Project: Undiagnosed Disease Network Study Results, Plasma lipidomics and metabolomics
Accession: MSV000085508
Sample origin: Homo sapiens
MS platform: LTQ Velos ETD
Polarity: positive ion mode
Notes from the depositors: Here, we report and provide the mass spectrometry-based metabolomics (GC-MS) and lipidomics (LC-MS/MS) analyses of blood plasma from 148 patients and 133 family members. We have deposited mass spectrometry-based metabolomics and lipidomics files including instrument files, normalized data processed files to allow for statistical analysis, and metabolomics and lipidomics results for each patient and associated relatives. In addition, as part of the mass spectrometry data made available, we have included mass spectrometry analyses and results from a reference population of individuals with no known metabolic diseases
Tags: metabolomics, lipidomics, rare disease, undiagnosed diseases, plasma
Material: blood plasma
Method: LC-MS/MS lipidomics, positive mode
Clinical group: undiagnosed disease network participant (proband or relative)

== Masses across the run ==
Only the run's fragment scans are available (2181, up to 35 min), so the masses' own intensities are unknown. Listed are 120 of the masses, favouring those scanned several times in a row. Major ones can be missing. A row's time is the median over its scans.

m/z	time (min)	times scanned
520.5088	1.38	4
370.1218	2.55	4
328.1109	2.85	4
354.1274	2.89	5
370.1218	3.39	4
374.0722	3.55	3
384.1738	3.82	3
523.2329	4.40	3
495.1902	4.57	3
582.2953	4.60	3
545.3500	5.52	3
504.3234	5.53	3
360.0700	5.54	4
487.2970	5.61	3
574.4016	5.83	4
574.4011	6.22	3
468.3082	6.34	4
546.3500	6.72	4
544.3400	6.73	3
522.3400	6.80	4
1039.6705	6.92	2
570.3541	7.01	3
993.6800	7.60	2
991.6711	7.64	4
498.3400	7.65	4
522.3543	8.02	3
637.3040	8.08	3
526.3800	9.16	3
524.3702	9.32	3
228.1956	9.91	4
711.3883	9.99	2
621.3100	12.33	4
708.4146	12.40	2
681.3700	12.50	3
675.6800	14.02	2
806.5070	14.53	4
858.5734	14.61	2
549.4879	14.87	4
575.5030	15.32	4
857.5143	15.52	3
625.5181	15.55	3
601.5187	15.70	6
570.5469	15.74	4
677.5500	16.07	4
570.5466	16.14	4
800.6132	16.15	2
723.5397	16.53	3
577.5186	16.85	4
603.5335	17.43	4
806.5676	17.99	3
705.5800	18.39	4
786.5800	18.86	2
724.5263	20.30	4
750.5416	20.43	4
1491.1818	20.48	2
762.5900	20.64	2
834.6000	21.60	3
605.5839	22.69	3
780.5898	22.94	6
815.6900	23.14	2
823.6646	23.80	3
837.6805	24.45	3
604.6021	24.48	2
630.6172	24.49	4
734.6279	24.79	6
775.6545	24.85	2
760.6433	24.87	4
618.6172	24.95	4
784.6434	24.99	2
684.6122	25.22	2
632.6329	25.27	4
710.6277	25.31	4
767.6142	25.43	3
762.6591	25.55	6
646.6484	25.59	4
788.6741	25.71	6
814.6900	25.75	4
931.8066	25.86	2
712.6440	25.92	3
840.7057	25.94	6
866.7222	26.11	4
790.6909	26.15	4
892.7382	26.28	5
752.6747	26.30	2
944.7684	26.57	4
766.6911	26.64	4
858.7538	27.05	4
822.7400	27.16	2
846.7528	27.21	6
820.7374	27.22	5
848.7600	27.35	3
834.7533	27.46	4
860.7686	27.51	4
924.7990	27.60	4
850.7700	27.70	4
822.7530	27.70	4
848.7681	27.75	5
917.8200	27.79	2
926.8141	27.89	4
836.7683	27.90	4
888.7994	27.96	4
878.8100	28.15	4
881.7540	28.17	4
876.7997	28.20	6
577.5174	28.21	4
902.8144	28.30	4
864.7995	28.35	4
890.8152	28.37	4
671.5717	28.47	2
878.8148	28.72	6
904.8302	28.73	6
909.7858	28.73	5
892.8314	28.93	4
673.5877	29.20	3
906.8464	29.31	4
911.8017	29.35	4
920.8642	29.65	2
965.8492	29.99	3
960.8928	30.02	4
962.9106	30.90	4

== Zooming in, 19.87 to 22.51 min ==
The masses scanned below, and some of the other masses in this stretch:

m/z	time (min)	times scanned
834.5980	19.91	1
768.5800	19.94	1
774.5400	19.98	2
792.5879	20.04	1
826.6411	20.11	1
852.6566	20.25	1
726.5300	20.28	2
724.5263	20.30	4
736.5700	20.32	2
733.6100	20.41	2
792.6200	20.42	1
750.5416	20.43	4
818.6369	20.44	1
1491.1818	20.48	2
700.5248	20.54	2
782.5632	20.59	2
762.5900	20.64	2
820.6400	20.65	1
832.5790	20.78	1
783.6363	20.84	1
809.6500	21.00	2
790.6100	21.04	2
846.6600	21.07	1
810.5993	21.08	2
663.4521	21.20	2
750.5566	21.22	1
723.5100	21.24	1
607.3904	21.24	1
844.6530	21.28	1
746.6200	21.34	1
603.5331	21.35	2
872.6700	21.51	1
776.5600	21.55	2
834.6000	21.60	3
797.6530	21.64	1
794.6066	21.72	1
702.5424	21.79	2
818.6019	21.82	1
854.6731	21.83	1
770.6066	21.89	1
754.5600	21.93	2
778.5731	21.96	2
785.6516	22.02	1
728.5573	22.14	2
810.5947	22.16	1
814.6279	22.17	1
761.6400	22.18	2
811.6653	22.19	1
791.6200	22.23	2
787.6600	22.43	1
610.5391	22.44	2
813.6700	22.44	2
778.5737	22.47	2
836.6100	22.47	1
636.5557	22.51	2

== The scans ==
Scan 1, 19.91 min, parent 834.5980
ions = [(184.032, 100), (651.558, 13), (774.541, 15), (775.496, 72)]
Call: Tentative composition C48H85NO8P+. A better scan would help confirm this.

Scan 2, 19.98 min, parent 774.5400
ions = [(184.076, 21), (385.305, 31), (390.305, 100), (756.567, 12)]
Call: Tentative composition C45H77NO7P+.
Assigned peaks:
- 184.076 = C12H10NO+

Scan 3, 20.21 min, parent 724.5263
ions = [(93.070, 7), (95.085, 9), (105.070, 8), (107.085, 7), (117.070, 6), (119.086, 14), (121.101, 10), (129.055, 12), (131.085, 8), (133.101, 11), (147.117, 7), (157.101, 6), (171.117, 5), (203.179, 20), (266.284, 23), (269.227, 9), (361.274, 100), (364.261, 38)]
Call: Composition C41H75NO7P+; not identified further. Confidence 1.00. Likely class: Glycerophospholipids.
Assigned peaks:
- 93.070 = C7H9+
- 95.085 = C7H11+
- 105.070 = C8H9+
- 107.085 = C8H11+
- 117.070 = C9H9+
- 119.086 = C9H11+
- 121.101 = C9H13+
- 129.055 = C6H9O3+
- 131.085 = C10H11+
- 133.101 = C10H13+
- 147.117 = C11H15+
- 157.101 = C12H13+
- 171.117 = C13H15+
- 203.179 = C15H23+
- 266.284 = C18H36N+
- 269.227 = C20H29+
- 361.274 = C23H37O3+
- 364.261 = C18H39NO4P+

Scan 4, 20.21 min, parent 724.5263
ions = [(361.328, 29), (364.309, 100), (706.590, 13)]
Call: Tentative composition C41H75NO7P+. Confidence 0.85. Likely class: Glycerophospholipids. A better scan would help confirm this.

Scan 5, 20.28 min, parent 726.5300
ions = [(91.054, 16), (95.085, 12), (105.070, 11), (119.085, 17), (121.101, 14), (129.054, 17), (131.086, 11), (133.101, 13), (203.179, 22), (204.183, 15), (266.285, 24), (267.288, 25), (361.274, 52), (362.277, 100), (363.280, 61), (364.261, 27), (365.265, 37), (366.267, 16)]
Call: Fragments with one fitting formula: 133.101 C10H13+, 131.086 C10H11+, 129.054 C6H9O3+, 121.101 C9H13+, 119.085 C9H11+, 105.070 C8H9+, 95.085 C7H11+, 91.054 C7H7+. Possible markers: 91.054 (benzyl or tropylium).

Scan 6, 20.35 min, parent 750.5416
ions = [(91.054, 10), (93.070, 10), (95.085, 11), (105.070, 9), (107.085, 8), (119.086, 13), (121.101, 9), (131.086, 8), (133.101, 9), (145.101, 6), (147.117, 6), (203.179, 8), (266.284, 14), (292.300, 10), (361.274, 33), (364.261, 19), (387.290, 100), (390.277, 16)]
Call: Composition C43H77NO7P+; not identified further. Confidence 1.00. Likely class: Glycerophospholipids.
Assigned peaks:
- 91.054 = C7H7+
- 93.070 = C7H9+
- 95.085 = C7H11+
- 105.070 = C8H9+
- 107.085 = C8H11+
- 119.086 = C9H11+
- 121.101 = C9H13+
- 131.086 = C10H11+
- 133.101 = C10H13+
- 145.101 = C11H13+
- 147.117 = C11H15+
- 203.179 = C15H23+
- 266.284 = C18H36N+
- 292.300 = C20H38N+
- 361.274 = C23H37O3+
- 364.261 = C18H39NO4P+
- 387.290 = C25H39O3+
- 390.277 = C20H41NO4P+

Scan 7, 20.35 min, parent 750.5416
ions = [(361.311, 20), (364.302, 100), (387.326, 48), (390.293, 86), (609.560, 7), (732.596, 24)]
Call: Composition C43H77NO7P+; not identified further. Confidence 0.95. Likely class: Glycerophospholipids. A better scan would help confirm this.
Assigned peaks:
- 361.311 = C24H41O2+
- 387.326 = C26H43O2+
- 609.560 = C42H73O2+

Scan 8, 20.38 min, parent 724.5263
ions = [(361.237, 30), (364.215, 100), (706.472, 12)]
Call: Likely the lipid PE 36:3 (C41H76NO8P, [M+H-H2O]+). A better scan would help confirm this. Confidence 0.74.
Assigned peaks:
- 361.237 = C22H33O4+
- 364.215 = C21H33O3P+•

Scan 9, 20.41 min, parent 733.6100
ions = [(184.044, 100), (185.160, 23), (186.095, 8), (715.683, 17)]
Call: Tentative composition C42H86O7P+.

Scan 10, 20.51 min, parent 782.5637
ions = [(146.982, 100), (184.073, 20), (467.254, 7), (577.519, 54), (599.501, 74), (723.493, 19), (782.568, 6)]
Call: Lipid PC 34:1 (C42H82NO8P, [M+Na]+); chains and positions are not fixed. Confidence 0.97.
Assigned peaks:
- 146.982 = C2H5NaO4P+
- 467.254 = C23H41NaO6P+
- 577.519 = C37H69O4+
- 723.493 = C39H73NaO8P+ (loss of C3H9N)
- 782.568 = C42H82NNaO8P+ precursor

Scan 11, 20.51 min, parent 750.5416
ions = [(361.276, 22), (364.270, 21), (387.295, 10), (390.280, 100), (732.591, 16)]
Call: Tentative composition C43H77NO7P+. Confidence 0.73.
Assigned peaks:
- 361.276 = C26H35N+•
- 390.280 = C27H36NO+

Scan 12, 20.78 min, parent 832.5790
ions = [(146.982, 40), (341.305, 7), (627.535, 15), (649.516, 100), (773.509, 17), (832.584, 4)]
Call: A weak lead: PC 38:4, C46H84NO8P, [M+Na]+. Confidence 0.50.
Assigned peaks:
- 146.982 = C2H5NaO4P+
- 341.305 = C21H41O3+
- 627.535 = C41H71O4+
- 773.509 = C43H75NaO8P+ (loss of C3H9N)
- 832.584 = C46H84NNaO8P+ precursor

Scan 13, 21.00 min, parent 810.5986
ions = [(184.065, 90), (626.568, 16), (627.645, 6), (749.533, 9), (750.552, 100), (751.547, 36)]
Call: Tentative composition C46H85NO8P+.

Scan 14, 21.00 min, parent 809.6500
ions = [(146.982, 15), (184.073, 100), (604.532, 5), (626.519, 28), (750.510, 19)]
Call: A weak lead: SM 42:4;O2, C47H89N2O6P, [M+H]+. A better scan would help confirm this. Confidence 0.66.
Assigned peaks:
- 184.073 = C5H15NO4P+

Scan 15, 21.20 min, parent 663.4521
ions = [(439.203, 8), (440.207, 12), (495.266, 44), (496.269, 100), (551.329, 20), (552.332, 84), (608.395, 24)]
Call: [M+H]+ of C42H63O4P, probably Tris(2,4-di-tert-butylphenyl)phosphate, CC(C)(C)c1ccc(OP(=O)(Oc2ccc(C(C)(C)C)cc2C(C)(C)C)Oc2ccc(C(C)(C)C)cc2C(C)(C)C)c(C(C)(C)C)c1.

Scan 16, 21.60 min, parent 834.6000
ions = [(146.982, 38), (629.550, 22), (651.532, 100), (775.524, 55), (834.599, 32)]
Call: Tentative composition C46H86NNaO8P+. Confidence 0.59.
Assigned peaks:
- 146.982 = C2H5NaO4P+
- 775.524 = C43H77NaO8P+ (loss of C3H9N)
- 834.599 = C46H86NNaO8P+ precursor

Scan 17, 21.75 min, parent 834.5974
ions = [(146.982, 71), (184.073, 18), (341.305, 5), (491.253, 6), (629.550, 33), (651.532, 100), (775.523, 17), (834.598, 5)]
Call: Tentative composition C46H86NNaO8P+. Confidence 0.59. Likely class: Glycerophospholipids.
Assigned peaks:
- 146.982 = C2H5NaO4P+
- 341.305 = C21H41O3+
- 491.253 = C25H41NaO6P+
- 775.523 = C43H77NaO8P+ (loss of C3H9N)
- 834.598 = C46H86NNaO8P+ precursor

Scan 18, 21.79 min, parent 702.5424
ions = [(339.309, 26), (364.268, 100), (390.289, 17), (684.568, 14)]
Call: Composition C39H77NO7P+; not identified further. A better scan would help confirm this.

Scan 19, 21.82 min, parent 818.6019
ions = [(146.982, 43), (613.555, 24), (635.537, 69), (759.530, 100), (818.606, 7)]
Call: C46H86NNaO7P+; most likely C46H86NO7P as [M+Na]+. No structure assigned. Confidence 0.99. Likely class: Glycerophospholipids.
Assigned peaks:
- 146.982 = C2H5NaO4P+
- 759.530 = C43H77NaO7P+ (loss of C3H9N)
- 818.606 = C46H86NNaO7P+ precursor

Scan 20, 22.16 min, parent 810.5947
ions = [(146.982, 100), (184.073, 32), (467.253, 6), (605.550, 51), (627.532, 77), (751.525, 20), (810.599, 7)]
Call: Tentative composition C44H86NNaO8P+. A better scan would help confirm this. Confidence 0.84.
Assigned peaks:
- 146.982 = C2H5NaO4P+
- 467.253 = C23H41NaO6P+
- 751.525 = C41H77NaO8P+ (loss of C3H9N)
- 810.599 = C44H86NNaO8P+ precursor

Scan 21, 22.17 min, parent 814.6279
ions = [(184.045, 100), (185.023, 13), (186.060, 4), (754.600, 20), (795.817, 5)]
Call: Tentative composition C46H89NO8P+. A better scan would help confirm this.

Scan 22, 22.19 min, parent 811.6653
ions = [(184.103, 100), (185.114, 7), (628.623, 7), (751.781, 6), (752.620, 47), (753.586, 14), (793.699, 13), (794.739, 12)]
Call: Composition C47H92N2O6P+; not identified further. A better scan would help confirm this. Much of the strong signal is not assigned to this ion.

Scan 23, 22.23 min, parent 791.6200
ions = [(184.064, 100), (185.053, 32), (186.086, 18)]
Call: Tentative composition C47H84NO8+. The selected precursor is its M+1 isotope peak.

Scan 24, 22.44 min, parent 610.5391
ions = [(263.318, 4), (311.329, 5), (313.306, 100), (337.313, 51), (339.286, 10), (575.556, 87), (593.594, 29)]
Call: Composition C37H72NO5+; not identified further. A better scan would help confirm this. Much of the strong signal is not assigned to this ion.

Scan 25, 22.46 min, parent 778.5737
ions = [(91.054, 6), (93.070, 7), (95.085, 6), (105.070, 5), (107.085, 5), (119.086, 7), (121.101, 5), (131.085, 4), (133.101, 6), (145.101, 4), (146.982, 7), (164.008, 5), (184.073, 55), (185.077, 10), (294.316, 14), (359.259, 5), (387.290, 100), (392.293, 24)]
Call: Composition C45H81NO7P+; not identified further. Confidence 1.00.
Assigned peaks:
- 91.054 = C7H7+
- 93.070 = C7H9+
- 95.085 = C7H11+
- 105.070 = C8H9+
- 107.085 = C8H11+
- 119.086 = C9H11+
- 121.101 = C9H13+
- 131.085 = C10H11+
- 133.101 = C10H13+
- 145.101 = C11H13+
- 184.073 = C5H15NO4P+
- 294.316 = C20H40N+
- 359.259 = C23H35O3+
- 387.290 = C25H39O3+
- 392.293 = C20H43NO4P+

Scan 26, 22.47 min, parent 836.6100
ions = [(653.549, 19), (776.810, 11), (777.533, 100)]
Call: Tentative composition C46H88NNaO8P+. This ion alone may not settle the call.

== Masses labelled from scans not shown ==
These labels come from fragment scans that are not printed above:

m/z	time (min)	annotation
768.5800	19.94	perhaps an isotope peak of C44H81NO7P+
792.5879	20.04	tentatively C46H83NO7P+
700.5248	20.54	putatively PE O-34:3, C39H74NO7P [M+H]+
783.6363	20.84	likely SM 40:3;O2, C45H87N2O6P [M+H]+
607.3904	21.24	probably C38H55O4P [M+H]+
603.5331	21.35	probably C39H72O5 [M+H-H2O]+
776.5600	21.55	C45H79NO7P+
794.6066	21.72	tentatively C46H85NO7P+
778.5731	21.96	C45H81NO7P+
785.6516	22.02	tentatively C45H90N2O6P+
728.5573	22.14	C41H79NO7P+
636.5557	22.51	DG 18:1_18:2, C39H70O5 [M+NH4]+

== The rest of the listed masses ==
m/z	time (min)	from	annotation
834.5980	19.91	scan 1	tentatively C48H85NO8P+
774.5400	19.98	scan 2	tentatively C45H77NO7P+
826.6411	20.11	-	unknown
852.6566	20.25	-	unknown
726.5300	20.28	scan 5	unknown
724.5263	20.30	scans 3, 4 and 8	likely PE 36:3, C41H76NO8P [M+H-H2O]+
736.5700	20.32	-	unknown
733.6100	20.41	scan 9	tentatively C42H86O7P+
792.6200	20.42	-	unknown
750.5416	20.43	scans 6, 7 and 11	C43H77NO7P+
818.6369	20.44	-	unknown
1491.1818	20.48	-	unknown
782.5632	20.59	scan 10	PC 34:1, C42H82NO8P [M+Na]+
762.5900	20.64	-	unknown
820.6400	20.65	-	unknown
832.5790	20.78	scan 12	tentatively PC 38:4, C46H84NO8P [M+Na]+
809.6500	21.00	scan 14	tentatively SM 42:4;O2, C47H89N2O6P [M+H]+
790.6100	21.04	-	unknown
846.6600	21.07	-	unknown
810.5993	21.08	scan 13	tentatively C46H85NO8P+
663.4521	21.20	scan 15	likely Tris(2,4-di-tert-butylphenyl)phosphate, C42H63O4P [M+H]+, usually a lab contaminant
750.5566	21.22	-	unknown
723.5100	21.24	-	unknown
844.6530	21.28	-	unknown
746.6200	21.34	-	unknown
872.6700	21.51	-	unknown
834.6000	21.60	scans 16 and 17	tentatively C46H86NNaO8P+
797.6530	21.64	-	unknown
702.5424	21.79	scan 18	probably C39H77NO7P+
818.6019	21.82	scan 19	probably C46H86NO7P [M+Na]+
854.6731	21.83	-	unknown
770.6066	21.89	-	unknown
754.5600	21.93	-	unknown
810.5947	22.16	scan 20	tentatively C44H86NNaO8P+
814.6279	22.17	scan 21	tentatively C46H89NO8P+
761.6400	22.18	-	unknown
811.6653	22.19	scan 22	probably C47H92N2O6P+ (the spectrum may be mixed)
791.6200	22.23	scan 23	perhaps an isotope peak of C47H84NO8+
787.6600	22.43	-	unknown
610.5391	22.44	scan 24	probably C37H72NO5+ (the spectrum may be mixed)
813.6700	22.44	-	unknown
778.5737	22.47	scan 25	C45H81NO7P+
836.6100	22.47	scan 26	tentatively C46H88NNaO8P+